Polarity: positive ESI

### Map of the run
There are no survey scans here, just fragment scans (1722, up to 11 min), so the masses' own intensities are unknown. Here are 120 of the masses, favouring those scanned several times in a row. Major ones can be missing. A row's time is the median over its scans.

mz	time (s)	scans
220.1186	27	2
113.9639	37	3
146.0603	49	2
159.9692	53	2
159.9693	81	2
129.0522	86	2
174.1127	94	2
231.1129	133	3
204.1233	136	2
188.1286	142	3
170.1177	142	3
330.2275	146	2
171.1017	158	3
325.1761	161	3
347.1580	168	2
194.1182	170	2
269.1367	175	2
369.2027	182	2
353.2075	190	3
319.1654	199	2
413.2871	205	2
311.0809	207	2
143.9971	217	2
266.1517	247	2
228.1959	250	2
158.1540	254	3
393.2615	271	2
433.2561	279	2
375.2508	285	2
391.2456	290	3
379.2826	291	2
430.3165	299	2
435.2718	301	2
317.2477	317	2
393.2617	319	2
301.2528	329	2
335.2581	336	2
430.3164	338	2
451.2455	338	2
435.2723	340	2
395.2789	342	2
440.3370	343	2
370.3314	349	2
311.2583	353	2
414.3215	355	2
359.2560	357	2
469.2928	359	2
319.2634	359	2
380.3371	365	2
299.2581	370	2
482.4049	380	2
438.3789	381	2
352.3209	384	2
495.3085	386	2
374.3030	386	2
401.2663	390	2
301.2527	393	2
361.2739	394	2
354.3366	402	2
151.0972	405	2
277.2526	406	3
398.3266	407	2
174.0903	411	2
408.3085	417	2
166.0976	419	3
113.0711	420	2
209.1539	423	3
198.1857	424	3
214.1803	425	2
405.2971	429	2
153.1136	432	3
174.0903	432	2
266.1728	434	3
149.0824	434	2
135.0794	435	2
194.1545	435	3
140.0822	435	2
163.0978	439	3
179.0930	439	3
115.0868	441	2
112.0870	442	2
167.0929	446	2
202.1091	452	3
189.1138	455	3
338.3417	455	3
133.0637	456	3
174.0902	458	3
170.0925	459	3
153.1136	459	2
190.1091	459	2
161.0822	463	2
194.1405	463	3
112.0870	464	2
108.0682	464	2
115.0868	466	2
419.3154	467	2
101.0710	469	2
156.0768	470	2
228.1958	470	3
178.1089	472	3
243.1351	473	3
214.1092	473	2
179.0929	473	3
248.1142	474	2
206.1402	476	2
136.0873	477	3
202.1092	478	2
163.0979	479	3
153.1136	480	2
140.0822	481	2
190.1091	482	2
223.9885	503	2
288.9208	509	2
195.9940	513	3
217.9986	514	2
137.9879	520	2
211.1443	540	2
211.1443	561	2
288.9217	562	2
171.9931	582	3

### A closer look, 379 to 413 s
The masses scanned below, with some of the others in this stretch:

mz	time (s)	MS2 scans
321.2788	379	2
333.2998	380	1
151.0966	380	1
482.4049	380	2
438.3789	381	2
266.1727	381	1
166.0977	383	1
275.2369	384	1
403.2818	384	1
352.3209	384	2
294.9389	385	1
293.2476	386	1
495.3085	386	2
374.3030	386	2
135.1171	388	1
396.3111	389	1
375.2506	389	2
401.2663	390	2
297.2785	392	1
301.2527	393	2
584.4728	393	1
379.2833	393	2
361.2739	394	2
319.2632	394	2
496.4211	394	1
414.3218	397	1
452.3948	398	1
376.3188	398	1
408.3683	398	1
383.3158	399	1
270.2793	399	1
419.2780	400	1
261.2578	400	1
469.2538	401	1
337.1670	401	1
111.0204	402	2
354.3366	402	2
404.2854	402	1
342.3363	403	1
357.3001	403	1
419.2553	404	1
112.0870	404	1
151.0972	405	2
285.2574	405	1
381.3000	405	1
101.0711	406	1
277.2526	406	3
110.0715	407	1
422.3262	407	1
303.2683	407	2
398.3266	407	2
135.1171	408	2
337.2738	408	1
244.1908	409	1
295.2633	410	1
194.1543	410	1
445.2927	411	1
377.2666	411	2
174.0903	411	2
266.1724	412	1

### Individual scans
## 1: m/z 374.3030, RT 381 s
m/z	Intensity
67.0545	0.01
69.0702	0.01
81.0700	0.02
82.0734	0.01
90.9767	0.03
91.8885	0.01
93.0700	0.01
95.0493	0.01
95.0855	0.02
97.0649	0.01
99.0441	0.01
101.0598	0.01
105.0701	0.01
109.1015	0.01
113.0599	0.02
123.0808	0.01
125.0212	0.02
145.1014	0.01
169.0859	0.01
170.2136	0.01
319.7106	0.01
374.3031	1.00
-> Best ion formula, uncertain: C22H41NNaO2+. Another ion of the same compound would help confirm this. Confidence 0.82.
Fragment ions: 67.0545 C5H7+; 69.0702 C5H9+; 81.0700 C6H9+; 93.0700 C7H9+; 95.0493 C6H7O+; 95.0855 C7H11+; 97.0649 C6H9O+; 99.0441 C5H7O2+; 101.0598 C5H9O2+; 105.0701 C8H9+; 109.1015 C8H13+; 113.0599 C6H9O2+; 123.0808 C8H11O+; 145.1014 C11H13+; 374.3031 C22H41NNaO2+ (precursor)

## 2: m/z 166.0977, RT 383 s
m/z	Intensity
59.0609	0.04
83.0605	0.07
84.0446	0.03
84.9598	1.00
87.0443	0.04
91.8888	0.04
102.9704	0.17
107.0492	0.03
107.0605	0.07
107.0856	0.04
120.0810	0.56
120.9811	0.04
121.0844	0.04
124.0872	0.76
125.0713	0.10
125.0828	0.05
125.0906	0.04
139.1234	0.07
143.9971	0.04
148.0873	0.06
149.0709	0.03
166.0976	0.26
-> Ion C8H12N3O+, likely [M+H]+ of C8H11N3O; structure open.

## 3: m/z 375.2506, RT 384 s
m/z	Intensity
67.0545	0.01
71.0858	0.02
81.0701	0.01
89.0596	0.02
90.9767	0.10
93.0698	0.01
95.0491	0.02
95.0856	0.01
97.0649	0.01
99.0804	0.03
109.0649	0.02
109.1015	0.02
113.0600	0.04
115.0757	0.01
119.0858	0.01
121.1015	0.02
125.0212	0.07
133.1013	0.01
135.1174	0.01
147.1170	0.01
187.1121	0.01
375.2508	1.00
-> Best ion formula, uncertain: C21H36NaO4+. This scan alone may not settle the call. Confidence 0.81.
Fragment ions: 67.0545 C5H7+; 71.0858 C5H11+; 81.0701 C6H9+; 93.0698 C7H9+; 95.0491 C6H7O+; 95.0856 C7H11+; 97.0649 C6H9O+; 99.0804 C6H11O+; 109.0649 C7H9O+; 109.1015 C8H13+; 113.0600 C6H9O2+; 115.0757 C6H11O2+; 119.0858 C9H11+; 121.1015 C9H13+; 125.0212 C4H6NaO3+; 133.1013 C10H13+; 135.1174 C10H15+; 147.1170 C11H15+; 187.1121 C13H15O+; 375.2508 C21H36NaO4+ (precursor)

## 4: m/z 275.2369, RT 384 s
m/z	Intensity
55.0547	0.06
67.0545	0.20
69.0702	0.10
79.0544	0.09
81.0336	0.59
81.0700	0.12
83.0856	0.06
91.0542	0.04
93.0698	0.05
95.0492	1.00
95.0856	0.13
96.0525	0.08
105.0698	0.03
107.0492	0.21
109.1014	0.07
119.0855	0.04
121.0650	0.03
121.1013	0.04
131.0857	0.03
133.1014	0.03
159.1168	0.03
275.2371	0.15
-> The ion is C19H31O+. Confidence 0.99.
Fragment ions: 55.0547 C4H7+; 67.0545 C5H7+; 69.0702 C5H9+; 79.0544 C6H7+; 81.0336 C5H5O+; 81.0700 C6H9+; 83.0856 C6H11+; 93.0698 C7H9+; 95.0492 C6H7O+; 95.0856 C7H11+; 107.0492 C7H7O+; 109.1014 C8H13+; 121.1013 C9H13+; 275.2371 C19H31O+ (precursor)

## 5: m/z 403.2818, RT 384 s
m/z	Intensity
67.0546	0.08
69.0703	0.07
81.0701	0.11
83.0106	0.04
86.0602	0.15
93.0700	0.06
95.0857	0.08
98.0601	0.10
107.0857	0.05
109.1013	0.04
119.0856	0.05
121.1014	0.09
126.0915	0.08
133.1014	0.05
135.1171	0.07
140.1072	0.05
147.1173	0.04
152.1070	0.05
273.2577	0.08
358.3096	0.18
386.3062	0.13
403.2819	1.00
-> Fragments with one fitting formula: 152.1070 C9H14NO+, 147.1173 C11H15+, 140.1072 C8H14NO+, 135.1171 C10H15+, 133.1014 C10H13+, 126.0915 C7H12NO+, 121.1014 C9H13+, 119.0856 C9H11+, 109.1013 C8H13+, 107.0857 C8H11+, 98.0601 C5H8NO+, 95.0857 C7H11+, 93.0700 C7H9+, 86.0602 C4H8NO+, 81.0701 C6H9+, 69.0703 C5H9+, 67.0546 C5H7+.

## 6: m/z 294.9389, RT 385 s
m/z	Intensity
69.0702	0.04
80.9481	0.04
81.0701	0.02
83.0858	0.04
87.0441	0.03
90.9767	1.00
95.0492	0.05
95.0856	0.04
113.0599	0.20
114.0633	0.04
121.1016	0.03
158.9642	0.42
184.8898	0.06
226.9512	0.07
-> Likely salt cluster ion. Confidence 0.80.

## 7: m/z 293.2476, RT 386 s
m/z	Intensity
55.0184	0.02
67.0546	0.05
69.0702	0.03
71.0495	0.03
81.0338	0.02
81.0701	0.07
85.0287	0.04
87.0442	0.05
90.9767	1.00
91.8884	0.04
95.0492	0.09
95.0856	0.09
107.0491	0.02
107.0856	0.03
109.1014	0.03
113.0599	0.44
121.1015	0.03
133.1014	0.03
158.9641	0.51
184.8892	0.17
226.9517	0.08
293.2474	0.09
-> Best ion formula, uncertain: C19H33O2+. Much of the strong signal is not assigned to this ion.

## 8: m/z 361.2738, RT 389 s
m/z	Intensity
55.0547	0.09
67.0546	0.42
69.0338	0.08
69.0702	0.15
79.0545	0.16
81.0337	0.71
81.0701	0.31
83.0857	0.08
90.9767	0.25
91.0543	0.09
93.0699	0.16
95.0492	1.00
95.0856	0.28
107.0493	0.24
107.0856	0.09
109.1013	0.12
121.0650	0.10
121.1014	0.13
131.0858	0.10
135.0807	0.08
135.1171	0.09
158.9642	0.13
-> The ion is C23H37O3+. Confidence 0.99.
Fragment ions: 55.0547 C4H7+; 67.0546 C5H7+; 69.0338 C4H5O+; 69.0702 C5H9+; 79.0545 C6H7+; 81.0337 C5H5O+; 81.0701 C6H9+; 83.0857 C6H11+; 91.0543 C7H7+; 93.0699 C7H9+; 95.0492 C6H7O+; 95.0856 C7H11+; 107.0493 C7H7O+; 107.0856 C8H11+; 109.1013 C8H13+; 121.0650 C8H9O+; 121.1014 C9H13+; 131.0858 C10H11+; 135.0807 C9H11O+; 135.1171 C10H15+

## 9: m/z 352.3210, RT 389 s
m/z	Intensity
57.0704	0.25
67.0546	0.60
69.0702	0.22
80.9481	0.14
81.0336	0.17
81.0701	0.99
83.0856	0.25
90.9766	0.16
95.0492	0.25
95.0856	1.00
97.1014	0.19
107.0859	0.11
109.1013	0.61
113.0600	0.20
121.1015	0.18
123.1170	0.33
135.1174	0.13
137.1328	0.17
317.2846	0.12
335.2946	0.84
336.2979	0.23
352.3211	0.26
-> The ion is C22H42NO2+. Confidence 1.00.
Fragment ions: 57.0704 C4H9+; 67.0546 C5H7+; 69.0702 C5H9+; 81.0336 C5H5O+; 81.0701 C6H9+; 83.0856 C6H11+; 95.0492 C6H7O+; 95.0856 C7H11+; 97.1014 C7H13+; 107.0859 C8H11+; 109.1013 C8H13+; 113.0600 C6H9O2+; 121.1015 C9H13+; 123.1170 C9H15+; 135.1174 C10H15+; 137.1328 C10H17+; 317.2846 C22H37O+ loss of H2O + NH3; 335.2946 C22H39O2+ loss of NH3; 352.3211 C22H42NO2+ (precursor)

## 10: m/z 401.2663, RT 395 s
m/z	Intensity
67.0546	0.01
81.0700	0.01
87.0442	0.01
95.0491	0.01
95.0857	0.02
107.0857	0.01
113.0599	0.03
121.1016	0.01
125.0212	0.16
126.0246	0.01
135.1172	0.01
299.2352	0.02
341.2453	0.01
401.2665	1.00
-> Ion C23H38NaO4+, likely [M+Na]+ of C23H38O4; structure open. Confidence 0.96.
Fragment ions: 67.0546 C5H7+; 81.0700 C6H9+; 87.0442 C4H7O2+; 95.0491 C6H7O+; 95.0857 C7H11+; 107.0857 C8H11+; 113.0599 C6H9O2+; 121.1016 C9H13+; 125.0212 C4H6NaO3+; 299.2352 C19H32NaO+; 341.2453 C21H34NaO2+ loss of C2H4O2; 401.2665 C23H38NaO4+ (precursor)
Candidates for C23H38O4 [M+Na]+, with the chance of each: Persenone A, CCCCCC=CCC=CCCCCCC=CC(=O)CC(O)COC(C)=O, p=0.11; CCC=CC=CC=CCCCCCCCCC1(C)CC(C)(CC(=O)O)OO1, p=0.08; something else, p=0.81

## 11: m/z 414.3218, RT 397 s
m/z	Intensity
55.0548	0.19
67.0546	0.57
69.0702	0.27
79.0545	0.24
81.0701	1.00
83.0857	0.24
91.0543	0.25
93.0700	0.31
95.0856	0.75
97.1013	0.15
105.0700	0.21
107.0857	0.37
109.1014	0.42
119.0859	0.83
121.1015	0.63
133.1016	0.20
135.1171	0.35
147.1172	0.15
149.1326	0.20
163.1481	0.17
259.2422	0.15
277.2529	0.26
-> Ion C23H44NO5+, likely [M+NH4]+ of C23H40O5; structure open. Confidence 0.98.
Fragment ions: 55.0548 C4H7+; 67.0546 C5H7+; 69.0702 C5H9+; 79.0545 C6H7+; 81.0701 C6H9+; 83.0857 C6H11+; 91.0543 C7H7+; 93.0700 C7H9+; 95.0856 C7H11+; 97.1013 C7H13+; 105.0700 C8H9+; 107.0857 C8H11+; 109.1014 C8H13+; 119.0859 C9H11+; 121.1015 C9H13+; 133.1016 C10H13+; 135.1171 C10H15+; 147.1172 C11H15+; 149.1326 C11H17+; 163.1481 C12H19+; 277.2529 C19H33O+

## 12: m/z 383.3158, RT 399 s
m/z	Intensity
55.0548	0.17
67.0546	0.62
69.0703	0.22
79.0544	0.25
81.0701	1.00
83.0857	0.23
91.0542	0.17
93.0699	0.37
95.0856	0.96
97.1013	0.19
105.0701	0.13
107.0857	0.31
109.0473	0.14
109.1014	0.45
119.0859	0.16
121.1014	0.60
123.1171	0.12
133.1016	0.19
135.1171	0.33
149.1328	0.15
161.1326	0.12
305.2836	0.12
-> Level 3: related to the [M+H]+ ion of Avocadyne Acetate, C#CCCCCCCCCCCCC(O)CC(O)COC(C)=O, with +C4H8 (+56.0626 Da). That gives C23H42O4 ([M+H]+). Suggests C4H8 more (longer chain). Treat the relationship as a lead only.
Fragment ions: 55.0548 C4H7+; 67.0546 C5H7+; 69.0703 C5H9+; 79.0544 C6H7+; 81.0701 C6H9+; 83.0857 C6H11+; 91.0542 C7H7+; 93.0699 C7H9+; 95.0856 C7H11+; 97.1013 C7H13+; 105.0701 C8H9+; 107.0857 C8H11+; 109.1014 C8H13+; 119.0859 C9H11+; 121.1014 C9H13+; 123.1171 C9H15+; 133.1016 C10H13+; 135.1171 C10H15+; 149.1328 C11H17+; 161.1326 C12H17+

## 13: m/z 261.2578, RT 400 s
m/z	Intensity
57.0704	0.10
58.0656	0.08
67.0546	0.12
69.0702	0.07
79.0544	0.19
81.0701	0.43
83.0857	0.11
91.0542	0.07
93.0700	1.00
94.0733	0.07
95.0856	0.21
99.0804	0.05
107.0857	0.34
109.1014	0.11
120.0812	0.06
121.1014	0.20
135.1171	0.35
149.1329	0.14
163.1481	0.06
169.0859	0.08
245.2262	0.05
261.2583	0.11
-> The ion is C19H33+. Confidence 1.00.
Fragment ions: 57.0704 C4H9+; 67.0546 C5H7+; 69.0702 C5H9+; 79.0544 C6H7+; 81.0701 C6H9+; 83.0857 C6H11+; 91.0542 C7H7+; 93.0700 C7H9+; 95.0856 C7H11+; 107.0857 C8H11+; 109.1014 C8H13+; 121.1014 C9H13+; 135.1171 C10H15+; 149.1329 C11H17+; 163.1481 C12H19+ loss of C7H14; 245.2262 C18H29+ loss of CH4; 261.2583 C19H33+ (precursor)

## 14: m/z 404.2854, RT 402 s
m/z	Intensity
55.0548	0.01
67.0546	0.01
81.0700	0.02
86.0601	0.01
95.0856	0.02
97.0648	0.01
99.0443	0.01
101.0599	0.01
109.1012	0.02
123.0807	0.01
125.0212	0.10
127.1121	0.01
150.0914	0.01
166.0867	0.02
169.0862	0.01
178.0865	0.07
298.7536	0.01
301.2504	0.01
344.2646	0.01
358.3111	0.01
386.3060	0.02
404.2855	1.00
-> Neutral losses: C2H4O2 to 344.2646. Fragments with one fitting formula: 166.0867 C9H12NO2+, 150.0914 C9H12NO+, 127.1121 C8H15O+, 123.0807 C8H11O+, 109.1012 C8H13+, 101.0599 C5H9O2+, 99.0443 C5H7O2+, 97.0648 C6H9O+, 95.0856 C7H11+, 86.0601 C4H8NO+, 81.0700 C6H9+, 67.0546 C5H7+, 55.0548 C4H7+.

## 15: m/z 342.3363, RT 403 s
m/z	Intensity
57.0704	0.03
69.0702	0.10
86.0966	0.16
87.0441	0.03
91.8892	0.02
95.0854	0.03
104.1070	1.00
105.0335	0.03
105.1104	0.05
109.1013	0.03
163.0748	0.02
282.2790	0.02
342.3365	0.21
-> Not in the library, but it fragments like Palmitoylethanolamide (CCCCCCCCCCCCCCCC(=O)NCCO) offset by +42.0470 = +C3H6. So [M+H]+ of C21H43NO2. Treat the relationship as a lead only.
Fragment ions: 57.0704 C4H9+; 69.0702 C5H9+; 86.0966 C5H12N+; 95.0854 C7H11+; 104.1070 C5H14NO+; 109.1013 C8H13+; 282.2790 C18H36NO+ loss of C3H8O; 342.3365 C21H44NO2+ (precursor)

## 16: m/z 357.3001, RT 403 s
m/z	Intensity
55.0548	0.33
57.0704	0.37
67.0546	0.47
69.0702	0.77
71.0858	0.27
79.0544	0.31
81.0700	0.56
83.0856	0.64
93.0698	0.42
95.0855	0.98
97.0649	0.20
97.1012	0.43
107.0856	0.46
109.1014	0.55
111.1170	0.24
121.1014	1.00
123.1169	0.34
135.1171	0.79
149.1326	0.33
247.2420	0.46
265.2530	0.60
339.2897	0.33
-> [M+H]+ of MG 18:1, C21H40O4. Confidence 0.97.
Fragment ions: 55.0548 C4H7+; 57.0704 C4H9+; 67.0546 C5H7+; 69.0702 C5H9+; 71.0858 C5H11+; 79.0544 C6H7+; 81.0700 C6H9+; 83.0856 C6H11+; 93.0698 C7H9+; 95.0855 C7H11+; 97.0649 C6H9O+; 97.1012 C7H13+; 107.0856 C8H11+; 109.1014 C8H13+; 111.1170 C8H15+; 121.1014 C9H13+; 123.1169 C9H15+; 135.1171 C10H15+; 149.1326 C11H17+; 247.2420 C18H31+; 265.2530 C18H33O+ loss of C3H8O3; 339.2897 C21H39O3+ loss of H2O

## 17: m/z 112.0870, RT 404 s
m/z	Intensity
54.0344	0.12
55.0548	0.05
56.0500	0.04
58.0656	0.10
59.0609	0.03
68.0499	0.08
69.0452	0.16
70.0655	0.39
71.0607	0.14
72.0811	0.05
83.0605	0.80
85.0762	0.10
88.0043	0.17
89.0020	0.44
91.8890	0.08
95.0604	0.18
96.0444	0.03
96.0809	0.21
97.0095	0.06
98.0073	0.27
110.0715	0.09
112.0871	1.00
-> Ion C5H10N3+, likely [M+H]+ of C5H9N3; structure open. Confidence 0.91.
Fragment ions: 54.0344 C3H4N+ loss of C2H6N2; 55.0548 C4H7+ loss of CH3N3; 56.0500 C3H6N+ loss of C2H4N2; 58.0656 C3H8N+ loss of C2H2N2; 68.0499 C4H6N+ loss of CH4N2; 69.0452 C3H5N2+ loss of C2H5N; 70.0655 C4H8N+ loss of CH2N2; 71.0607 C3H7N2+ loss of C2H3N; 72.0811 C4H10N+ loss of CN2; 83.0605 C4H7N2+ loss of CH3N; 85.0762 C4H9N2+ loss of HCN; 95.0604 C5H7N2+ loss of NH3; 112.0871 C5H10N3+ (precursor)

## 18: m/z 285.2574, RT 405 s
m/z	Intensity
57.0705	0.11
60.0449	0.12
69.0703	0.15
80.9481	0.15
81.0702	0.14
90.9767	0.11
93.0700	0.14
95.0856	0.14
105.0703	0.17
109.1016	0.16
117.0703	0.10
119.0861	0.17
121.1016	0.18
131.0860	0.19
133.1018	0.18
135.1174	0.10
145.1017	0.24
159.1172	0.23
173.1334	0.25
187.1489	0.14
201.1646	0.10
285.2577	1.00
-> The ion is C21H33+. Confidence 1.00.
Fragment ions: 57.0705 C4H9+; 69.0703 C5H9+; 81.0702 C6H9+; 93.0700 C7H9+; 95.0856 C7H11+; 105.0703 C8H9+; 109.1016 C8H13+; 117.0703 C9H9+; 119.0861 C9H11+; 121.1016 C9H13+; 131.0860 C10H11+; 133.1018 C10H13+; 135.1174 C10H15+; 145.1017 C11H13+; 159.1172 C12H15+; 173.1334 C13H17+; 187.1489 C14H19+ loss of C7H14; 201.1646 C15H21+ loss of C6H12; 285.2577 C21H33+ (precursor)

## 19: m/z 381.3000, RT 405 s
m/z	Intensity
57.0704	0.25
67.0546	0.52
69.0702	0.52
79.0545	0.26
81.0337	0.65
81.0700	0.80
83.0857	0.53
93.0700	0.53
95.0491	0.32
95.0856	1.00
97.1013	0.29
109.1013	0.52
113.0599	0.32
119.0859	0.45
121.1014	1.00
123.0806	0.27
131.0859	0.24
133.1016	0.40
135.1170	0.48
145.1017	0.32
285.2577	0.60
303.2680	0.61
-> The ion is C23H41O4+. Confidence 1.00.
Fragment ions: 57.0704 C4H9+; 67.0546 C5H7+; 69.0702 C5H9+; 79.0545 C6H7+; 81.0337 C5H5O+; 81.0700 C6H9+; 83.0857 C6H11+; 93.0700 C7H9+; 95.0491 C6H7O+; 95.0856 C7H11+; 97.1013 C7H13+; 109.1013 C8H13+; 113.0599 C6H9O2+; 119.0859 C9H11+; 121.1014 C9H13+; 123.0806 C8H11O+; 131.0859 C10H11+; 133.1016 C10H13+; 135.1170 C10H15+; 145.1017 C11H13+; 285.2577 C21H33+; 303.2680 C21H35O+ loss of C2H6O3

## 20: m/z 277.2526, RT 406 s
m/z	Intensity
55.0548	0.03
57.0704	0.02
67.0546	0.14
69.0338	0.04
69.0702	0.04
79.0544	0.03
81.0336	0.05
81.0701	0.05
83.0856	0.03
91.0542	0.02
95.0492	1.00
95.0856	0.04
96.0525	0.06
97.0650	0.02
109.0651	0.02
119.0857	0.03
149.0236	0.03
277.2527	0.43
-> The ion is C19H33O+. Confidence 1.00.
Fragment ions: 67.0546 C5H7+; 69.0702 C5H9+; 81.0336 C5H5O+; 81.0701 C6H9+; 95.0492 C6H7O+; 277.2527 C19H33O+ (precursor)
Candidates, with the chance of each: 1-(furan-2-yl)pentadecan-1-ol, CCCCCCCCCCCCCCC(O)c1ccco1 as [M+H-H2O]+, p=0.08; 2-[(E)-pentadec-1-enyl]furan, CCCCCCCCCCCCCC=Cc1ccco1 as [M+H]+, p=0.06; something else, p=0.86

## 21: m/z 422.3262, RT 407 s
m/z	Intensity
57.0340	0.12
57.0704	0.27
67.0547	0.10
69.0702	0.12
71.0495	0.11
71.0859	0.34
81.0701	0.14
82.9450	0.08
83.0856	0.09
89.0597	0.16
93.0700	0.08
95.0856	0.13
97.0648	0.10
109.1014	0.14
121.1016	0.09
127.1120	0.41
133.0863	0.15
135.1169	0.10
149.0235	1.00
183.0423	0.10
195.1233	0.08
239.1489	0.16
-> The ion is C25H44NO4+. Confidence 0.94.
Fragment ions: 57.0340 C3H5O+; 57.0704 C4H9+; 67.0547 C5H7+; 69.0702 C5H9+; 71.0495 C4H7O+; 71.0859 C5H11+; 81.0701 C6H9+; 83.0856 C6H11+; 93.0700 C7H9+; 95.0856 C7H11+; 97.0648 C6H9O+; 109.1014 C8H13+; 121.1016 C9H13+; 127.1120 C8H15O+; 135.1169 C10H15+; 149.0235 C8H5O3+

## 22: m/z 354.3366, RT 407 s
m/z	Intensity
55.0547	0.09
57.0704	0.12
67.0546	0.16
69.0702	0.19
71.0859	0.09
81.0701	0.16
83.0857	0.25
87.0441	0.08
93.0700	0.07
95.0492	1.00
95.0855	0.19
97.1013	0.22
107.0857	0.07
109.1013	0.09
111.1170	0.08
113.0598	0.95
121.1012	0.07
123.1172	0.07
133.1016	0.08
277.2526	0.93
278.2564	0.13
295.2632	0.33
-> The ion is C22H44NO2+. Confidence 0.99.
Fragment ions: 55.0547 C4H7+; 57.0704 C4H9+; 67.0546 C5H7+; 69.0702 C5H9+; 71.0859 C5H11+; 81.0701 C6H9+; 83.0857 C6H11+; 87.0441 C4H7O2+; 93.0700 C7H9+; 95.0492 C6H7O+; 95.0855 C7H11+; 97.1013 C7H13+; 107.0857 C8H11+; 109.1013 C8H13+; 111.1170 C8H15+; 113.0598 C6H9O2+; 121.1012 C9H13+; 123.1172 C9H15+; 133.1016 C10H13+; 277.2526 C19H33O+; 295.2632 C19H35O2+ loss of C3H9N

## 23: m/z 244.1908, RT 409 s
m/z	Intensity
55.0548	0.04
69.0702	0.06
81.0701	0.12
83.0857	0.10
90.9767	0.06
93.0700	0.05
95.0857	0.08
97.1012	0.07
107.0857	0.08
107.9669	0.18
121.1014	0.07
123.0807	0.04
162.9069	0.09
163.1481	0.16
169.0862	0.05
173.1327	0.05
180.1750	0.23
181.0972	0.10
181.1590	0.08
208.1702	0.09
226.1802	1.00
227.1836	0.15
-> Ion C13H26NO3+, likely [M+H]+ of C13H25NO3; structure open. Confidence 0.95. Class: Fatty Acyls.
Fragment ions: 69.0702 C5H9+; 81.0701 C6H9+; 83.0857 C6H11+; 93.0700 C7H9+; 95.0857 C7H11+; 97.1012 C7H13+; 107.0857 C8H11+; 121.1014 C9H13+; 163.1481 C12H19+; 173.1327 C13H17+; 180.1750 C12H22N+ loss of CH2O2 + H2O; 181.1590 C12H21O+ loss of CH5NO2; 208.1702 C13H22NO+ loss of 2 H2O; 226.1802 C13H24NO2+ loss of H2O
Candidates for C13H25NO3 [M+H]+, with the chance of each: 13-amino-13-oxotridecanoic acid, NC(=O)CCCCCCCCCCCC(=O)O (in silico), p=0.21; something else, p=0.79

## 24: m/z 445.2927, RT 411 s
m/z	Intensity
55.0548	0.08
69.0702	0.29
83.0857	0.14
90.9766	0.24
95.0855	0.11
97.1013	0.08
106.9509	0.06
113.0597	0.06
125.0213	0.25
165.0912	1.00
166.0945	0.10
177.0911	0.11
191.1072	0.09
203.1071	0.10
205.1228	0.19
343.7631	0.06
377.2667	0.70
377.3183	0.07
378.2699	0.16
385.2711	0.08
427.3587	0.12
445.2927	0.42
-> Best ion formula, uncertain: C25H42NaO5+. The call may need more than this one scan. Confidence 0.70.
Fragment ions: 55.0548 C4H7+; 69.0702 C5H9+; 83.0857 C6H11+; 95.0855 C7H11+; 97.1013 C7H13+; 113.0597 C6H9O2+; 125.0213 C4H6NaO3+; 165.0912 C10H13O2+; 177.0911 C11H13O2+; 191.1072 C12H15O2+; 203.1071 C13H15O2+; 205.1228 C13H17O2+; 377.2667 C21H38NaO4+ loss of C4H4O; 385.2711 C23H38NaO3+ loss of C2H4O2; 445.2927 C25H42NaO5+ (precursor)

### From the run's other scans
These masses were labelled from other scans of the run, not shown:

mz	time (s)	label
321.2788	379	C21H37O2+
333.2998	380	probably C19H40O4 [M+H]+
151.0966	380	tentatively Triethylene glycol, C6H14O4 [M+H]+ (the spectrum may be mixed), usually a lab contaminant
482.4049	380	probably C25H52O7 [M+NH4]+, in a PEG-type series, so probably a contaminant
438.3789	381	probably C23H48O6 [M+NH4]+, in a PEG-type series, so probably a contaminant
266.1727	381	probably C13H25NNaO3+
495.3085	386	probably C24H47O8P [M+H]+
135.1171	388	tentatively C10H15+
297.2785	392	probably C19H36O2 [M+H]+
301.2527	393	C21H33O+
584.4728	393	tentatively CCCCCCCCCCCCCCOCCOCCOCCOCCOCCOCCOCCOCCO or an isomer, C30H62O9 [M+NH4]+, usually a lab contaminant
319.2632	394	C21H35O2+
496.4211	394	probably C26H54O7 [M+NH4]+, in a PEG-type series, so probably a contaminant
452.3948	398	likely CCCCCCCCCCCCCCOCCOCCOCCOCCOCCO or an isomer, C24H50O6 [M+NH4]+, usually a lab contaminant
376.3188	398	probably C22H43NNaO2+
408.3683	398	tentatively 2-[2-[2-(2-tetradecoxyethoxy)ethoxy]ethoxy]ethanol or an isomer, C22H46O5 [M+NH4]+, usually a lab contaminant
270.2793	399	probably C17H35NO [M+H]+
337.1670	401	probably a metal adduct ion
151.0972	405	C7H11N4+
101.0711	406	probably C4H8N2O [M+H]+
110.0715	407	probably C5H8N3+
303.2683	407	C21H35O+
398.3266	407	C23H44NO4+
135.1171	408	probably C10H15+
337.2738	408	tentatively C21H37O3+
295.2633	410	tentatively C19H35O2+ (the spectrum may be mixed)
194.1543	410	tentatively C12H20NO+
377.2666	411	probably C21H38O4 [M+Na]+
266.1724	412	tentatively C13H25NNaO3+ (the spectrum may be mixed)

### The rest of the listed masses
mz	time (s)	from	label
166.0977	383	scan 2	probably C8H11N3O [M+H]+
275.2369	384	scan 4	C19H31O+
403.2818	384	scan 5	not assigned
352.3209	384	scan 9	C22H42NO2+
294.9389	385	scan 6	probably a salt cluster ion
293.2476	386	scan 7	tentatively C19H33O2+ (the spectrum may be mixed)
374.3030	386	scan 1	tentatively C22H41NNaO2+
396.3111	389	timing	probably [M+NH4]+ of the molecule that gives 401.2663 (C23H38O4)
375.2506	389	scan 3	tentatively C21H36NaO4+
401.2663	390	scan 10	probably C23H38O4 [M+Na]+
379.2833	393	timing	probably [M+H]+ of the molecule that gives 401.2663 (C23H38O4)
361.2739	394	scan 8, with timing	probably [M+H-2H2O]+ of the molecule that gives 414.3218 (C23H40O5)
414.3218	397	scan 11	probably C23H40O5 [M+NH4]+
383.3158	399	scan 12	probably C23H42O4 [M+H]+
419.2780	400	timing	probably [M+Na]+ of the molecule that gives 414.3218 (C23H40O5)
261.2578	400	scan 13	C19H33+
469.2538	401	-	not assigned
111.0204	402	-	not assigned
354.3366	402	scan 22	C22H44NO2+
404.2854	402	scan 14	not assigned
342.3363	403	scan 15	probably C21H43NO2 [M+H]+
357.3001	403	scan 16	MG 18:1, C21H40O4 [M+H]+
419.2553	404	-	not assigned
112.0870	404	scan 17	probably C5H9N3 [M+H]+
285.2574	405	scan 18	C21H33+
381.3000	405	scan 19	C23H41O4+
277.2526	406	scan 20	C19H33O+
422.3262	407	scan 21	C25H44NO4+
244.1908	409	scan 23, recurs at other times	probably C13H25NO3 [M+H]+ (perhaps background, or a peak's tail)
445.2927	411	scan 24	tentatively C25H42NaO5+
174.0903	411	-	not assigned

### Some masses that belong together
- At 390 s, 3 masses probably come from one molecule, C23H38O4: 401.2663 [M+Na]+, 379.2833 [M+H]+ and 396.3111 [M+NH4]+.
- At 397 s, 3 masses probably come from one molecule, C23H40O5: 414.3218 [M+NH4]+, 419.2780 [M+Na]+ and 361.2739 [M+H-2H2O]+.